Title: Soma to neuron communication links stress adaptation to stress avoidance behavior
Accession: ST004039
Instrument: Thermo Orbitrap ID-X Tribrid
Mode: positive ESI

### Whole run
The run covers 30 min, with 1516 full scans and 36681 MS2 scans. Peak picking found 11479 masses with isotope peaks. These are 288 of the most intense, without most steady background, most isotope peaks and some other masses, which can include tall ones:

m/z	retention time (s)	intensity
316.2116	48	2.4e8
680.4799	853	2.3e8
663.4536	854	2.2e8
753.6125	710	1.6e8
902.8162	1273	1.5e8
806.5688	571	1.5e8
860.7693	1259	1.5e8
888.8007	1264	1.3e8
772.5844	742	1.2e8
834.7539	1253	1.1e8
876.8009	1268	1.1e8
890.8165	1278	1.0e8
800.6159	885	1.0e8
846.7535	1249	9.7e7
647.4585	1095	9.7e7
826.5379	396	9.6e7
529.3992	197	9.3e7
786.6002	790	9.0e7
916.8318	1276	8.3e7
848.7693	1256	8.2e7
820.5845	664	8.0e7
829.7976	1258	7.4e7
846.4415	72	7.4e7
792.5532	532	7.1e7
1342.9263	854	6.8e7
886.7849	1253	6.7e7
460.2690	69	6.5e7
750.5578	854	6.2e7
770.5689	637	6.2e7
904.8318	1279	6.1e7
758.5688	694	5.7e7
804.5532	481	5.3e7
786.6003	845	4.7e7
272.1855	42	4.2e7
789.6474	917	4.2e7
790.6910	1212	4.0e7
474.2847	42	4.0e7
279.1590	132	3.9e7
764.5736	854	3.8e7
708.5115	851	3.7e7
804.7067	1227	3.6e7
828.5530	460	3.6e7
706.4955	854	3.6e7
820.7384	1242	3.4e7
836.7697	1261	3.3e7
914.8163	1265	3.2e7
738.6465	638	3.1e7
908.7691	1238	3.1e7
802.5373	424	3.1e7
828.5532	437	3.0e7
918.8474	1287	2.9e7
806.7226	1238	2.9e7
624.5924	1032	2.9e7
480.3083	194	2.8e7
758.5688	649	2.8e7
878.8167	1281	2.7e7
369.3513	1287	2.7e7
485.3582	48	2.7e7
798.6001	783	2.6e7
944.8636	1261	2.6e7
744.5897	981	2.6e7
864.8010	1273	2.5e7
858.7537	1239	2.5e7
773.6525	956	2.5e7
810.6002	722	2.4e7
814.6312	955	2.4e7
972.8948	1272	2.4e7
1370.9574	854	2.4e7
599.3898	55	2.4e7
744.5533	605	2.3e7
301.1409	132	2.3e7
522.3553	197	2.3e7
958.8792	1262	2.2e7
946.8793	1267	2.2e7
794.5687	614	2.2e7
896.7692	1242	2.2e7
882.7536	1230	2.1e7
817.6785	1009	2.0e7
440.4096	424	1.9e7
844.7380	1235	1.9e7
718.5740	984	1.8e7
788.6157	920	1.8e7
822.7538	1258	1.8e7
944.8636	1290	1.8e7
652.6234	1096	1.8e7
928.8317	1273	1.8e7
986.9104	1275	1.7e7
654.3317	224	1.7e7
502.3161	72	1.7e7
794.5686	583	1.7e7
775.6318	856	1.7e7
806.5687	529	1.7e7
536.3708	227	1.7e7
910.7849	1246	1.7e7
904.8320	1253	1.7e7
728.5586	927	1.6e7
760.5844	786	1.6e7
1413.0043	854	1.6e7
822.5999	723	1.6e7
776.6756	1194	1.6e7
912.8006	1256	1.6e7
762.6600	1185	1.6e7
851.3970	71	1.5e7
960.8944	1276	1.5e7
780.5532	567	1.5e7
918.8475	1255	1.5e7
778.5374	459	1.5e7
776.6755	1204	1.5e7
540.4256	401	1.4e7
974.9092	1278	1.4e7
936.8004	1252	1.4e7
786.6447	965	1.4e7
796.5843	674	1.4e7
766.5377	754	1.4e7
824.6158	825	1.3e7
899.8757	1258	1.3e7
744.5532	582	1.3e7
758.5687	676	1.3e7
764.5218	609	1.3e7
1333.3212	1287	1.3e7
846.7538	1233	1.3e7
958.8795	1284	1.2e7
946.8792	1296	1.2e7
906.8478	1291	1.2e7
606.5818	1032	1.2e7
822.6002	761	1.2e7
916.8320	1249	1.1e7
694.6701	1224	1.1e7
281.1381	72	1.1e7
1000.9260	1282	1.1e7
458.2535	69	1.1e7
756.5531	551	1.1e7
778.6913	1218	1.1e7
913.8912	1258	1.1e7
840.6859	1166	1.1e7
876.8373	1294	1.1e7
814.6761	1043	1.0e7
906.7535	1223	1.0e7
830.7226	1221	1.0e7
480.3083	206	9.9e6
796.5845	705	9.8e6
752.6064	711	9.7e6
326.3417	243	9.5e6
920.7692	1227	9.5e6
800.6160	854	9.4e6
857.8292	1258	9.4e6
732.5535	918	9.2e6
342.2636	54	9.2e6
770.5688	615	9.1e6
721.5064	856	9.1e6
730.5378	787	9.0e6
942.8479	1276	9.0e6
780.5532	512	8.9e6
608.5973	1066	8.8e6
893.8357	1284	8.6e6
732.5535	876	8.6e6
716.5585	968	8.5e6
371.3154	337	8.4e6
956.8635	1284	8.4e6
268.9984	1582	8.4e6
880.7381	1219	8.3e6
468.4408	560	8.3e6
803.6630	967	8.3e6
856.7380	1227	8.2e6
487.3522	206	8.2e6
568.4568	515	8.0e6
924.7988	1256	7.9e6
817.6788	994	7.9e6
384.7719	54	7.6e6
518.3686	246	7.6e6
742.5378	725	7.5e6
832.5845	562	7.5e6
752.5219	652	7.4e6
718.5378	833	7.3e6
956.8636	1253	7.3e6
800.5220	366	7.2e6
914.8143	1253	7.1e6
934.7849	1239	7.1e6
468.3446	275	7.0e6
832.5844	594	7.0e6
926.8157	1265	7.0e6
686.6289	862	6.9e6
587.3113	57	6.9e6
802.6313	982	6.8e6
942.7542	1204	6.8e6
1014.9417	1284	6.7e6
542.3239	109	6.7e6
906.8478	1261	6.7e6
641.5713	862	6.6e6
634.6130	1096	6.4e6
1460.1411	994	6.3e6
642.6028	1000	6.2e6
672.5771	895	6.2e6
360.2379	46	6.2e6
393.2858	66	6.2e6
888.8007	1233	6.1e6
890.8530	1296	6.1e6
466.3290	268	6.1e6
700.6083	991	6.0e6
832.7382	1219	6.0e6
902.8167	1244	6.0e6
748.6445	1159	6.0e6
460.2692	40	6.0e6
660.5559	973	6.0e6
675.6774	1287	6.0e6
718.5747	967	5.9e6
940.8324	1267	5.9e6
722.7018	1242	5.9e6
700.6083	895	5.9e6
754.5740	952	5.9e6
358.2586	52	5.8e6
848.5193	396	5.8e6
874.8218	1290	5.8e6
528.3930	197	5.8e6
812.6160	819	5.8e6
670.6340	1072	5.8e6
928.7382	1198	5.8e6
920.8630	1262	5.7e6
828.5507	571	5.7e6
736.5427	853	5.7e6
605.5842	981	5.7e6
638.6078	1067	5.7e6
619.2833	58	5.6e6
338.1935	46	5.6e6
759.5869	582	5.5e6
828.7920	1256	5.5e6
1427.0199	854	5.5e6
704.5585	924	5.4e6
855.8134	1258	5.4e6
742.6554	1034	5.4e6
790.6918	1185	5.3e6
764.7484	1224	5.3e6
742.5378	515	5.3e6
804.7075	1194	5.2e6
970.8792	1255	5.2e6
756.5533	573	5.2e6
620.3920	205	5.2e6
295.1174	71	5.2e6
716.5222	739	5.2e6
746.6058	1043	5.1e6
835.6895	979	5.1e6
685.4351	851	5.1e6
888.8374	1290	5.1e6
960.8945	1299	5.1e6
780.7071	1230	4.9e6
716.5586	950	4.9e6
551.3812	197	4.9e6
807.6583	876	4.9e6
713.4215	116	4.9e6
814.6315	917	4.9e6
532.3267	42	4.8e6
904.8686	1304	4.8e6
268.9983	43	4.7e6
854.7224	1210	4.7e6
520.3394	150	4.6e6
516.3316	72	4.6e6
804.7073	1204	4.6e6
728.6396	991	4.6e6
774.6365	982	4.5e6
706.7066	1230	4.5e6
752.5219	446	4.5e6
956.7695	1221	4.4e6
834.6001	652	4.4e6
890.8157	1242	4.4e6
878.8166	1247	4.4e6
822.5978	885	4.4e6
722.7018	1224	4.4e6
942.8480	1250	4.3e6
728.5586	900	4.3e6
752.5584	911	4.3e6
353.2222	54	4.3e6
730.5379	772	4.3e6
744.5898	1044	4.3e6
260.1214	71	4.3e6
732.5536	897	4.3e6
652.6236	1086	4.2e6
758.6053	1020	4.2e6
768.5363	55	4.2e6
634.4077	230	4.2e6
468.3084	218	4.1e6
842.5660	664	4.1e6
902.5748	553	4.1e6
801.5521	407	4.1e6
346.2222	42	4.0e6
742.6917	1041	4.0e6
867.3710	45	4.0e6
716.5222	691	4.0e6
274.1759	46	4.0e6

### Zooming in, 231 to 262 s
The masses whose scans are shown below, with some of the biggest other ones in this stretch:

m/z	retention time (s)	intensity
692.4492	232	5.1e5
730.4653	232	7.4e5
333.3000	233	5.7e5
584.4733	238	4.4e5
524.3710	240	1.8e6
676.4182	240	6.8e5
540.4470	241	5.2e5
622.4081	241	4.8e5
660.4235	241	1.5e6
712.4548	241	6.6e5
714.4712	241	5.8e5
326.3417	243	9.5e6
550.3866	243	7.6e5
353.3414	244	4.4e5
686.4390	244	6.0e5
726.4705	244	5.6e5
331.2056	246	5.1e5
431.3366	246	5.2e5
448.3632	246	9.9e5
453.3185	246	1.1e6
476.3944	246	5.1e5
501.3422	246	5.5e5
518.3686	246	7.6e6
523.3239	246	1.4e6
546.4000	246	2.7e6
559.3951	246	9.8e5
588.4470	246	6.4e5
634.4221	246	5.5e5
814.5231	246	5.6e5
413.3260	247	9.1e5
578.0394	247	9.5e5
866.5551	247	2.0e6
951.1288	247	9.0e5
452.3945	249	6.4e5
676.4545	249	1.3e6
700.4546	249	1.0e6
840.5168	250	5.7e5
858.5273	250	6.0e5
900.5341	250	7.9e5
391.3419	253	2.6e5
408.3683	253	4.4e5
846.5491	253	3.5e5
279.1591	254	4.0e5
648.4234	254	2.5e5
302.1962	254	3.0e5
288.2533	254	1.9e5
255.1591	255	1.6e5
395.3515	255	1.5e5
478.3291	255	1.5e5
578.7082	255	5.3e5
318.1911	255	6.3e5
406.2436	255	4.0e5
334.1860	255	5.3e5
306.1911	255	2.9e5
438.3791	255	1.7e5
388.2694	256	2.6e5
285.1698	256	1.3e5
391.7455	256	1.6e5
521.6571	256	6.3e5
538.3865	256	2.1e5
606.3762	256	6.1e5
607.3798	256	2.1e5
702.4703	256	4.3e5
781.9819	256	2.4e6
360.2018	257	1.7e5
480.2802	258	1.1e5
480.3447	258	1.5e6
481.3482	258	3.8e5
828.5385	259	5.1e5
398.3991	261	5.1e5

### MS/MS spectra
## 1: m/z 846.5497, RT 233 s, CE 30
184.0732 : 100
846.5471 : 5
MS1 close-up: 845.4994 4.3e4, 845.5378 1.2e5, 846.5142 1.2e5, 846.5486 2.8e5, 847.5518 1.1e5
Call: Ion formula probably C44H81NO12P+.
Peak formulas, by exact mass: 184.0732: C5H15NO4P+ | 846.5471: precursor

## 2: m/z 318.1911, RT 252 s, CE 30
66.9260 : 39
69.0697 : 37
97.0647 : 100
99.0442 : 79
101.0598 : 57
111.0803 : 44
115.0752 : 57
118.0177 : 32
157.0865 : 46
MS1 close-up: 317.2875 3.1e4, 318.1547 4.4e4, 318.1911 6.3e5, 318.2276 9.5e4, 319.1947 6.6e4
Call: Ion C15H28NO6+, likely [M+NH4]+ of C15H24O6; structure open.
Peak formulas, by exact mass: 69.0697: C5H9+ | 97.0647: C6H9O+ | 99.0442: C5H7O2+ | 101.0598: C5H9O2+ | 111.0803: C7H11O+ | 115.0752: C6H11O2+ | 157.0865: C8H13O3+ loss of C7H15NO3

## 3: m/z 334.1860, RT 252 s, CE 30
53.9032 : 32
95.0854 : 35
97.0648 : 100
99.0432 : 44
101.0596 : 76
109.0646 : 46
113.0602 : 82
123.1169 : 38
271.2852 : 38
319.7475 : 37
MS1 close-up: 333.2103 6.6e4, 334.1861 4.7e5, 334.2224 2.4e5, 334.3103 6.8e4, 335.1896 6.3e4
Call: Ion formula probably C15H28NO7+. A better scan would help confirm this.
Peak formulas, by exact mass: 95.0854: C7H11+ | 97.0648: C6H9O+ | 99.0432: C5H7O2+ | 101.0596: C5H9O2+ | 109.0646: C7H9O+ | 113.0602: C6H9O2+ | 123.1169: C9H15+

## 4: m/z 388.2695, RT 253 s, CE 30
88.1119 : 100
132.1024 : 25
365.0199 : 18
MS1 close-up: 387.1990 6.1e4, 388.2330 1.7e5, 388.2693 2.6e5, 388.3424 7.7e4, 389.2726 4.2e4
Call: Ion formula probably C20H38NO6+. Another ion of the same compound would help confirm this. The spectrum may be mixed.
Peak formulas, by exact mass: 88.1119: C5H14N+ | 132.1024: C6H14NO2+

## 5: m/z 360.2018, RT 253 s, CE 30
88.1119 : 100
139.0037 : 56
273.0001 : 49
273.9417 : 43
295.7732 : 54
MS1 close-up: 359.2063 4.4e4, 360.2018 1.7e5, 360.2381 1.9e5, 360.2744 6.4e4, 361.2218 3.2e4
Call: Ion formula probably C17H30NO7+. Another ion of the same compound would help confirm this. The spectrum may be mixed.

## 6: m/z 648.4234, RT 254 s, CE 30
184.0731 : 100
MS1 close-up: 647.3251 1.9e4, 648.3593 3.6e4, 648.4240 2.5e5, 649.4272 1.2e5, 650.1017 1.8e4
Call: Ion formula probably C33H63NO9P+.
Peak formulas, by exact mass: 184.0731: C5H15NO4P+

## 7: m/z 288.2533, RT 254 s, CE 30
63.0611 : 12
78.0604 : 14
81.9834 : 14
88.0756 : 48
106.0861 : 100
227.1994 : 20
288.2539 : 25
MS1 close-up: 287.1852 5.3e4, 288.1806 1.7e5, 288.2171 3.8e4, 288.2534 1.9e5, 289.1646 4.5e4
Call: Lauryl diethanolamide, CCCCCCCCCCCC(=O)N(CCO)CCO or a close isomer (C16H33NO3, [M+H]+). Likely class: Fatty Acyls.
Peak formulas, by exact mass: 88.0756: C4H10NO+ | 106.0861: C4H12NO2+ loss of C12H22O | 227.1994: C14H27O2+ loss of C2H7NO | 288.2539: precursor
Candidates for C16H33NO3 [M+H]+, with the chance of each: Lauryl diethanolamide, CCCCCCCCCCCC(=O)N(CCO)CCO, p=0.16 | other, p=0.84

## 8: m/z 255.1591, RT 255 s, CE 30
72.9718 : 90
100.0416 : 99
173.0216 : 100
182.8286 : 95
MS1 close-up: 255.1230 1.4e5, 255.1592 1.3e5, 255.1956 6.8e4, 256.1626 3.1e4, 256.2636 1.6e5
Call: Ion formula C14H23O4+; adduct and structure open. A better scan would help confirm this. Some main peaks are unassigned, so the spectrum may be mixed. The spectrum may be mixed.

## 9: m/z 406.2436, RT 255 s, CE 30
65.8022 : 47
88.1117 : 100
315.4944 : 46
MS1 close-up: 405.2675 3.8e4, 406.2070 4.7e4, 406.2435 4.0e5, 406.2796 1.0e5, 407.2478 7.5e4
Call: Ion formula probably C19H36NO8+. A better scan would help confirm this.

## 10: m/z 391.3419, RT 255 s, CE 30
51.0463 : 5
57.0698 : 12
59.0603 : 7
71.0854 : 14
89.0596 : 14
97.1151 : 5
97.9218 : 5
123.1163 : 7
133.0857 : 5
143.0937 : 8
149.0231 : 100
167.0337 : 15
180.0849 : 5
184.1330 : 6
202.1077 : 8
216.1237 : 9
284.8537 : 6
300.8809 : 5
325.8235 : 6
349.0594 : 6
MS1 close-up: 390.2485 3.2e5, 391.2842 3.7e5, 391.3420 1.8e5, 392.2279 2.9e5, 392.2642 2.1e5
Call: Ion formula probably C22H47O5+. Another ion of the same compound would help confirm this. The spectrum may be mixed.

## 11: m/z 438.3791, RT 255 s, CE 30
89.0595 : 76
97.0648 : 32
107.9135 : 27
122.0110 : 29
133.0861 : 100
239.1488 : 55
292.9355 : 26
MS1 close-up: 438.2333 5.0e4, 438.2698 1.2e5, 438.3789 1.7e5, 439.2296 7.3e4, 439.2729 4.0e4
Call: Ion C23H52NO6+, likely [M+NH4]+ of C23H48O6; structure open. Likely class: Organooxygen compounds. The spectrum may be mixed.
Peak formulas, by exact mass: 97.0648: C6H9O+ | 239.1488: C10H23O6+ loss of C13H29N
Candidates for C23H48O6 [M+NH4]+, with the chance of each: 2-[2-[2-[2-(2-tridecoxyethoxy)ethoxy]ethoxy]ethoxy]ethanol, CCCCCCCCCCCCCOCCOCCOCCOCCOCCO, p=0.15 | CCCCCCCCCCCC(C)OCCOCCOCCOCCOCCO (in silico), p=0.05 | other, p=0.80

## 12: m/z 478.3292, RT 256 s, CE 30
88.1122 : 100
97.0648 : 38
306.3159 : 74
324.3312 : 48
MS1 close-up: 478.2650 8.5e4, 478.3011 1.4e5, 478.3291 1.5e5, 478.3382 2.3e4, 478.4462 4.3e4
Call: Probably LPE O-19:2, C24H48NO6P, as [M+H]+. A better scan would help confirm this. The spectrum may be mixed.
Peak formulas, by exact mass: 88.1122: C5H14N+ | 97.0648: C6H9O+ | 306.3159: C21H40N+ loss of C3H9O6P

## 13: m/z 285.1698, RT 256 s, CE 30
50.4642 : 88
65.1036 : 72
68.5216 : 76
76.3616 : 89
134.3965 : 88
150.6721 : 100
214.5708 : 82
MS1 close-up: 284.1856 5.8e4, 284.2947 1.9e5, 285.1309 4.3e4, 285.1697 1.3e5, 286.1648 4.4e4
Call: Ion formula probably C15H25O5+. Another ion of the same compound would help confirm this. Some main peaks are unassigned, so the spectrum may be mixed.

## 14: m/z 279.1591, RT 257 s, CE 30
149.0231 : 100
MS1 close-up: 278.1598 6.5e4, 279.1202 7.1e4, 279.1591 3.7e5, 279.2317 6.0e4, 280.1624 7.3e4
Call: Ion C16H23O4+, likely [M+H]+ of C16H22O4; structure open. Likely class: Benzene and substituted derivatives.
Peak formulas, by exact mass: 149.0231: C8H5O3+ loss of C8H18O
Candidates for C16H22O4 [M+H]+, with the chance of each: Diisobutyl phthalate, CC(C)COC(=O)c1ccccc1C(=O)OCC(C)C, p=0.26 | Dibutyl phthalate, CCCCOC(=O)c1ccccc1C(=O)OCCCC, p=0.14 | Octyl hydrogen phthalate, CCCCCCCCOC(=O)c1ccccc1C(=O)O, p=0.04 | other, p=0.56

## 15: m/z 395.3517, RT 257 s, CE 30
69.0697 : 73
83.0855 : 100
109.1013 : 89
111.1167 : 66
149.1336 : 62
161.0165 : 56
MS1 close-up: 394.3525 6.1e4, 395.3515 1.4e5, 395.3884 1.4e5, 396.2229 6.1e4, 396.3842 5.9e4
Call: A weak lead: MG 22:1, C25H48O4, [M+H-H2O]+. The spectrum may be mixed.
Peak formulas, by exact mass: 69.0697: C5H9+ | 83.0855: C6H11+ | 109.1013: C8H13+ | 111.1167: C8H15+

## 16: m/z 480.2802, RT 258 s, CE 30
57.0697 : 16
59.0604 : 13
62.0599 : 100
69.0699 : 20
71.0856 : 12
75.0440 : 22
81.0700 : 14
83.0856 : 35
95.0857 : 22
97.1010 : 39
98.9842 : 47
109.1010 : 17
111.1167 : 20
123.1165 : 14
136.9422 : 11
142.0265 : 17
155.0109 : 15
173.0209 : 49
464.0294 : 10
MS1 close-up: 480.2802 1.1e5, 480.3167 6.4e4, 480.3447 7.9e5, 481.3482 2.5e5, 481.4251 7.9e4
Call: Ion formula probably C22H42NO10+. This spectrum alone may not be enough to confirm it. The spectrum may be mixed.
Peak formulas, by exact mass: 57.0697: C4H9+ | 69.0699: C5H9+ | 71.0856: C5H11+ | 75.0440: C3H7O2+ | 81.0700: C6H9+ | 83.0856: C6H11+ | 95.0857: C7H11+ | 97.1010: C7H13+ | 109.1010: C8H13+ | 111.1167: C8H15+ | 123.1165: C9H15+ | 142.0265: C6H6O4+•

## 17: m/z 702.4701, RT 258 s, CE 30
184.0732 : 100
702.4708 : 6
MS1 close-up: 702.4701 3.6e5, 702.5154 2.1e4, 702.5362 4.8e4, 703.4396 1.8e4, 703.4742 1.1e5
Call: Ion formula probably C37H69NO9P+.
Peak formulas, by exact mass: 184.0732: C5H15NO4P+ | 702.4708: precursor

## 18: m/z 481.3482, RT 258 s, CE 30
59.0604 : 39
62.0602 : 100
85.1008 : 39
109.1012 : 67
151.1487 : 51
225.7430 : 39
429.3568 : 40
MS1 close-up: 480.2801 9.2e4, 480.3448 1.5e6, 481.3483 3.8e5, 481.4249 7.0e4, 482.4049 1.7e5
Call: Probably LPE O-19:1, C24H50NO6P, as [M+H]+. The selected precursor is its M+1 isotope peak.

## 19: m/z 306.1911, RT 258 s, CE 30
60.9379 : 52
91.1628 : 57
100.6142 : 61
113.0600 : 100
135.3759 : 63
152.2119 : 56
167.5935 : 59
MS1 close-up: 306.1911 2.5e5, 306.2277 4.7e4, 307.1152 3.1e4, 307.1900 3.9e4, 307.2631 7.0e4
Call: Ion formula probably C14H28NO6+. A better scan would help confirm this. Some main peaks are unassigned, so the spectrum may be mixed.

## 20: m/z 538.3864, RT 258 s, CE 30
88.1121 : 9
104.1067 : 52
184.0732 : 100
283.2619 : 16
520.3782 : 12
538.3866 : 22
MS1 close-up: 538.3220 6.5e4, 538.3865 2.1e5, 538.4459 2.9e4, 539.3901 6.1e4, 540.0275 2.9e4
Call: LPC 19:0, C27H56NO7P, [M+H]+; lysophosphatidylcholine by its class-specific fragments.
Peak formulas, by exact mass: 88.1121: C5H14N+ | 104.1067: C5H14NO+ | 184.0732: C5H15NO4P+ | 283.2619: C18H35O2+ | 538.3866: precursor

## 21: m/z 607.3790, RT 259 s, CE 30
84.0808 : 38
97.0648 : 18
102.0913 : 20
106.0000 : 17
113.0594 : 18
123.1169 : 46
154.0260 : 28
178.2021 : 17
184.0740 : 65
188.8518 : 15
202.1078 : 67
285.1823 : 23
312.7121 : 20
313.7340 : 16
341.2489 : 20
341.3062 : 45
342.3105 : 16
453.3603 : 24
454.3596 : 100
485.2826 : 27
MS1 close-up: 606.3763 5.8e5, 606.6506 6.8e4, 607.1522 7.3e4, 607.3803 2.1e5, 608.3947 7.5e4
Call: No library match. No confident formula. Small ions: 123.1169 C9H15+, 113.0594 C6H9O2+, 102.0913 C5H12NO+, 97.0648 C6H9O+, 84.0808 C5H10N+. Commonly read as 84.0808 (lysine or pipecolate immonium), though other structures fit. The spectrum may be mixed.

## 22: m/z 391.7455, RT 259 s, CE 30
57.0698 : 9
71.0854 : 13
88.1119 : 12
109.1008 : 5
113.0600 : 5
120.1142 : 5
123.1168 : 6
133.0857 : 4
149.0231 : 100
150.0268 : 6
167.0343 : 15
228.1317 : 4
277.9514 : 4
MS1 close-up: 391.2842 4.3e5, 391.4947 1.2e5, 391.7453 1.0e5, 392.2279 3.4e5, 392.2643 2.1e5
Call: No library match. No confident formula. Small ions: 123.1168 C9H15+, 109.1008 C8H13+, 88.1119 C5H14N+, 71.0854 C5H11+, 57.0698 C4H9+. The spectrum may be mixed.

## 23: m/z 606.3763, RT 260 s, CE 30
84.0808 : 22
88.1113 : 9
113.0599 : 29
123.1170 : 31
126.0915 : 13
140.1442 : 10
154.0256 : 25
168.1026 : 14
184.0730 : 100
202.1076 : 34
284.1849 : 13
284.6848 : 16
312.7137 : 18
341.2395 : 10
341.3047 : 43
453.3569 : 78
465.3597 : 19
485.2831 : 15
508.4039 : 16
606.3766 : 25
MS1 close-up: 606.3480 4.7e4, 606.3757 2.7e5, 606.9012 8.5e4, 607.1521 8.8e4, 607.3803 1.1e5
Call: Ion formula probably C30H57NO9P+. This spectrum alone may not be enough to confirm it. The spectrum may be mixed.
Peak formulas, by exact mass: 84.0808: C5H10N+ | 88.1113: C5H14N+ | 113.0599: C6H9O2+ | 123.1170: C9H15+ | 126.0915: C7H12NO+ | 154.0256: C3H9NO4P+ | 168.1026: C9H14NO2+ | 184.0730: C5H15NO4P+ | 202.1076: C9H16NO4+ | 284.1849: C15H26NO4+ | 341.3047: C21H41O3+ | 453.3569: C27H49O5+ loss of C3H8NO4P | 606.3766: precursor

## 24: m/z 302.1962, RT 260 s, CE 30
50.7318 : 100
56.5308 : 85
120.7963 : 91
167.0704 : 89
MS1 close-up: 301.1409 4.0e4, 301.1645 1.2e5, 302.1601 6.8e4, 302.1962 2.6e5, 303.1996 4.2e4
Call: Ion formula probably C15H28NO5+. A better scan would help confirm this. Some main peaks are unassigned, so the spectrum may be mixed.

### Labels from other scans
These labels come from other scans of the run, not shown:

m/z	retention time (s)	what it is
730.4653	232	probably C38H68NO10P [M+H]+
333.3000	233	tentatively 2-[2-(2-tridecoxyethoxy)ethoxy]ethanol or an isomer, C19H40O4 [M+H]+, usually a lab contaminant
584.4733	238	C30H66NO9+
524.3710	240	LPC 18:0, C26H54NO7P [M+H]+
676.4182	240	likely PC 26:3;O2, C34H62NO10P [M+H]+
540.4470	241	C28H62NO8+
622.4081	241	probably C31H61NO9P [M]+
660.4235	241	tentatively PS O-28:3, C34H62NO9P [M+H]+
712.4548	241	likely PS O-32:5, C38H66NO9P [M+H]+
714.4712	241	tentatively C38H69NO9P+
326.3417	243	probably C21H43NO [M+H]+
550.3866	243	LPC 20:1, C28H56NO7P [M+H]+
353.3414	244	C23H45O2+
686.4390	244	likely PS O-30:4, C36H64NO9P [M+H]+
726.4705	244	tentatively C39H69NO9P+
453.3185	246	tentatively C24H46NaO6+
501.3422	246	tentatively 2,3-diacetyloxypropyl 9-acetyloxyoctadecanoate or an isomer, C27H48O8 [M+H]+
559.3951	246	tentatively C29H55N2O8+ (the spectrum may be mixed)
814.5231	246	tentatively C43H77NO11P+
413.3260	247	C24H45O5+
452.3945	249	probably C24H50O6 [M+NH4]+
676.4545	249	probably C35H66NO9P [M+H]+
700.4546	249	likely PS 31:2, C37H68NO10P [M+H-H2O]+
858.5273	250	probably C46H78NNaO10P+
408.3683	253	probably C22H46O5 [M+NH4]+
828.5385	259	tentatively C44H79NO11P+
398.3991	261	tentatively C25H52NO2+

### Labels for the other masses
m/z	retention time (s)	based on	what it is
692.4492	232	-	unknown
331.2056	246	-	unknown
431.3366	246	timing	probably [M+H]+ of the molecule that gives 453.3185 (tentatively C24H46O6)
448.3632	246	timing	probably [M+NH4]+ of the molecule that gives 453.3185 (tentatively C24H46O6)
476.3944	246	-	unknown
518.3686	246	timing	probably [M+NH4]+ of the molecule that gives 501.3422 (C27H48O8)
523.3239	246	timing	probably [M+Na]+ of the molecule that gives 501.3422 (C27H48O8)
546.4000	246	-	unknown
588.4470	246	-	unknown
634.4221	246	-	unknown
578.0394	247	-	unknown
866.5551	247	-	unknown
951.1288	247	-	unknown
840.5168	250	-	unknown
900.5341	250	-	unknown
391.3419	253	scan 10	tentatively C22H47O5+ (the spectrum may be mixed)
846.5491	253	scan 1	tentatively C44H81NO12P+
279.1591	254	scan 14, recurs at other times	probably C16H22O4 [M+H]+ (perhaps background, or a peak's tail)
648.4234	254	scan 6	tentatively C33H63NO9P+
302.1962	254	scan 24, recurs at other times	tentatively C15H28NO5+ (the spectrum may be mixed) (perhaps background, or a peak's tail)
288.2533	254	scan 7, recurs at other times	Lauryl diethanolamide or an isomer, C16H33NO3 [M+H]+, usually a lab contaminant (perhaps background, or a peak's tail)
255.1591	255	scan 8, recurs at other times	probably C14H23O4+ (the spectrum may be mixed) (perhaps background, or a peak's tail)
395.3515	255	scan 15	tentatively MG 22:1, C25H48O4 [M+H-H2O]+ (the spectrum may be mixed)
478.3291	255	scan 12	likely LPE O-19:2, C24H48NO6P [M+H]+ (the spectrum may be mixed)
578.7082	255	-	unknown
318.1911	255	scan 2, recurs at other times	probably C15H24O6 [M+NH4]+ (perhaps background, or a peak's tail)
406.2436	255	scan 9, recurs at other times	tentatively C19H36NO8+ (perhaps background, or a peak's tail)
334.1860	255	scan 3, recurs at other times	tentatively C15H28NO7+ (perhaps background, or a peak's tail)
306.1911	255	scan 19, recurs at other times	tentatively C14H28NO6+ (the spectrum may be mixed) (perhaps background, or a peak's tail)
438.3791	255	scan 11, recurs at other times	probably C23H48O6 [M+NH4]+ (the spectrum may be mixed) (perhaps background, or a peak's tail)
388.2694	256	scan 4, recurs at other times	tentatively C20H38NO6+ (the spectrum may be mixed) (perhaps background, or a peak's tail)
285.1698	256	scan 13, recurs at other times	tentatively C15H25O5+ (the spectrum may be mixed) (perhaps background, or a peak's tail)
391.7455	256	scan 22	unknown
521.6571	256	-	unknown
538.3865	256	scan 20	LPC 19:0, C27H56NO7P [M+H]+
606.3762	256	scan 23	tentatively C30H57NO9P+ (the spectrum may be mixed)
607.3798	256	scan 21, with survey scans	probably an isotope peak of 606.3762
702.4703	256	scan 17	tentatively C37H69NO9P+
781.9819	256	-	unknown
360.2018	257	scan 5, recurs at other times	tentatively C17H30NO7+ (the spectrum may be mixed) (perhaps background, or a peak's tail)
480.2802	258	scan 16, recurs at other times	tentatively C22H42NO10+ (the spectrum may be mixed) (perhaps background, or a peak's tail)
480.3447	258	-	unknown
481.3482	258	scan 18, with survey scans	probably an isotope peak of 480.3447

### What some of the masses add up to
- At 246 s, 3 masses probably come from one molecule, tentatively 2,3-diacetyloxypropyl 9-acetyloxyoctadecanoate or an isomer (C27H48O8): 501.3422 [M+H]+, 523.3239 [M+Na]+ and 518.3686 [M+NH4]+.
- At 246 s, 3 masses probably come from one molecule, C24H46O6: 453.3185 [M+Na]+, 431.3366 [M+H]+ and 448.3632 [M+NH4]+.